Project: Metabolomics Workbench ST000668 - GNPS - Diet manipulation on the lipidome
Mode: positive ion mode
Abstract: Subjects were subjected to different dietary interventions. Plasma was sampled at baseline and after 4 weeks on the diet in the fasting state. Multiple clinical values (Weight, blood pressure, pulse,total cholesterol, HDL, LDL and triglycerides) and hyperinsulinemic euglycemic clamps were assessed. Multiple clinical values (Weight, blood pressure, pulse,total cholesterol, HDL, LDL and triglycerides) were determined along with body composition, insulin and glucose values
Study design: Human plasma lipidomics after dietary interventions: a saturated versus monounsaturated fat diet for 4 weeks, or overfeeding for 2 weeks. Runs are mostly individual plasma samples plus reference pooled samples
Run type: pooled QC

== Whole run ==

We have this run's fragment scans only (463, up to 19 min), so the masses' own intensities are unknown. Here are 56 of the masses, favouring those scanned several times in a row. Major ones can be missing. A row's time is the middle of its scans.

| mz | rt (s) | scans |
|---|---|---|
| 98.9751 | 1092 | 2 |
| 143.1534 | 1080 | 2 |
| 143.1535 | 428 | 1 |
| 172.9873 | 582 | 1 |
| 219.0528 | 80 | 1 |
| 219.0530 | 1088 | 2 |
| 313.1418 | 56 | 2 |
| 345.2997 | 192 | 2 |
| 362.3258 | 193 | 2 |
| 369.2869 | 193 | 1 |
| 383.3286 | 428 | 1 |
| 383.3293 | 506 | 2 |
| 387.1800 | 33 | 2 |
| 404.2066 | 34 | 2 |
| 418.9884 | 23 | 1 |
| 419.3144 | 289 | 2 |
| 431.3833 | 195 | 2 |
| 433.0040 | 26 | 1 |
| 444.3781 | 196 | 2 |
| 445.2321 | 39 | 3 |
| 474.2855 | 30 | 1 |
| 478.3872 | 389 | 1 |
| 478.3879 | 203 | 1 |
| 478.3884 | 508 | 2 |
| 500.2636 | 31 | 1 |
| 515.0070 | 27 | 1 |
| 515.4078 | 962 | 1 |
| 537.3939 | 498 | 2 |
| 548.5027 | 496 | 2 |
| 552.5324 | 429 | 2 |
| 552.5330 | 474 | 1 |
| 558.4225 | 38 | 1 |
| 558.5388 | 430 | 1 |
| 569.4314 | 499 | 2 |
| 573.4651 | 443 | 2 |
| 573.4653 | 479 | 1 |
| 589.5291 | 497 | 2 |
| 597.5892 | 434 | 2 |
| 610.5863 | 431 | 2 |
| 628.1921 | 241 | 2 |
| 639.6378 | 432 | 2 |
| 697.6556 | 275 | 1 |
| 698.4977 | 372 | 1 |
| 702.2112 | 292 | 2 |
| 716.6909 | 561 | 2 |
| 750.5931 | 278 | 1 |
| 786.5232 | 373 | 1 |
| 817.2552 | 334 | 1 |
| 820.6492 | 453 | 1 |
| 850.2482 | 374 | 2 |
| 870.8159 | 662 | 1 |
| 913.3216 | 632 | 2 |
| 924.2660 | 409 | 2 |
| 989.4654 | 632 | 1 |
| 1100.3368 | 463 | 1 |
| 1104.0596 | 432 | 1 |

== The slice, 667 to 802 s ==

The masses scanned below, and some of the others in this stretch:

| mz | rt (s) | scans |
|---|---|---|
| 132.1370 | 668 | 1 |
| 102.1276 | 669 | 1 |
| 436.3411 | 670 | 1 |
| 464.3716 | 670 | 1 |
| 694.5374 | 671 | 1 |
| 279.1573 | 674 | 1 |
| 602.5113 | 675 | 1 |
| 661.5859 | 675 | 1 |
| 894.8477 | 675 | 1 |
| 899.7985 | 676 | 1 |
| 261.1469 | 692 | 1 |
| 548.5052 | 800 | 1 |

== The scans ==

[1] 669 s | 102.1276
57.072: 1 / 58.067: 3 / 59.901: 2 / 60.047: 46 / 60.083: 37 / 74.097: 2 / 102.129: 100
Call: Tentative composition C6H16N+.

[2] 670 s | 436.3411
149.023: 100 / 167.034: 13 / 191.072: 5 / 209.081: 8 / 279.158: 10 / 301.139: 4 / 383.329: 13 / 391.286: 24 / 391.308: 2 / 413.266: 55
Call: C26H46NO4+; most likely C26H42O4 as [M+NH4]+. No structure assigned. Class: Benzene and substituted derivatives. A better scan would help confirm this.
Peaks: 279.158 = C16H23O4+ | 209.081 = C11H13O4+ | 167.034 = C8H7O4+ | 149.023 = C8H5O3+

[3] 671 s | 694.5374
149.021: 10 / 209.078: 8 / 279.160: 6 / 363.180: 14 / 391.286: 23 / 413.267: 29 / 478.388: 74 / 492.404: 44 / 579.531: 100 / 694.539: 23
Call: Tentative composition C37H77NO8P+.

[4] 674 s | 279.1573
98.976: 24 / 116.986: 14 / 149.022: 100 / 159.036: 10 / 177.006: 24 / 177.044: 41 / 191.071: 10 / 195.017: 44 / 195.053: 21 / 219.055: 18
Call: C16H23O4+; most likely C16H22O4 as [M+H]+. No structure assigned. Some main peaks are unassigned, so the spectrum may be mixed.

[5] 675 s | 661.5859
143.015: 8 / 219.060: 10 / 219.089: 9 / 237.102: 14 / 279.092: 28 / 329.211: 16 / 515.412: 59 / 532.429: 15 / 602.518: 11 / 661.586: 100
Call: Tentative composition C44H78NaO2+. This ion alone may not settle the call. Some main peaks are unassigned, so the spectrum may be mixed.

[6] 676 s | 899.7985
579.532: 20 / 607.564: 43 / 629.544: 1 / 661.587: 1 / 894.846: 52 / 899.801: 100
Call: Tentative composition C56H108NaO6+. Class: Glycerolipids.

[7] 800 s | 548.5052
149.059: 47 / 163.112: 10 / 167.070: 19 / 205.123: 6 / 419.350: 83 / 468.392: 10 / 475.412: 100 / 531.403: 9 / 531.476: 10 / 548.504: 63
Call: Likely Irganox 1076, CCCCCCCCCCCCCCCCCCOC(=O)CCc1cc(C(C)(C)C)c(O)c(C(C)(C)C)c1 or a close isomer (C35H62O3, [M+NH4]+). Class: Fatty Acyls.
Peaks: 548.504 = precursor | 531.476 = C35H63O3+ (NH3 lost) | 475.412 = C31H55O3+ (C4H11N lost) | 419.350 = C27H47O3+ | 205.123 = C13H17O2+ | 167.070 = C9H11O3+ | 163.112 = C11H15O+ | 149.059 = C9H9O2+

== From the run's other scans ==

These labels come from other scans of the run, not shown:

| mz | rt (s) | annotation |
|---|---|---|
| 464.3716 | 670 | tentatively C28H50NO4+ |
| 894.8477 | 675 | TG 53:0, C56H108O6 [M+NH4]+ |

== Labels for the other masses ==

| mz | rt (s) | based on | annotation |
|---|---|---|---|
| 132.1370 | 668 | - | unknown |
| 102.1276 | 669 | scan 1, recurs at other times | tentatively C6H16N+ (perhaps background, or a peak's tail) |
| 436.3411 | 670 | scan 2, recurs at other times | probably C26H42O4 [M+NH4]+ (perhaps background, or a peak's tail) |
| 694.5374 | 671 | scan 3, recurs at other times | tentatively C37H77NO8P+ (perhaps background, or a peak's tail) |
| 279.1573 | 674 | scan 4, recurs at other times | probably C16H22O4 [M+H]+ (the spectrum may be mixed) (perhaps background, or a peak's tail) |
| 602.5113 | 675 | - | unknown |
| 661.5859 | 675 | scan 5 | tentatively C44H78NaO2+ (the spectrum may be mixed) |
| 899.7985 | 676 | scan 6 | tentatively C56H108NaO6+ |
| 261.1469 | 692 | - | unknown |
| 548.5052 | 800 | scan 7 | likely Irganox 1076 or an isomer, C35H62O3 [M+NH4]+, usually a lab contaminant |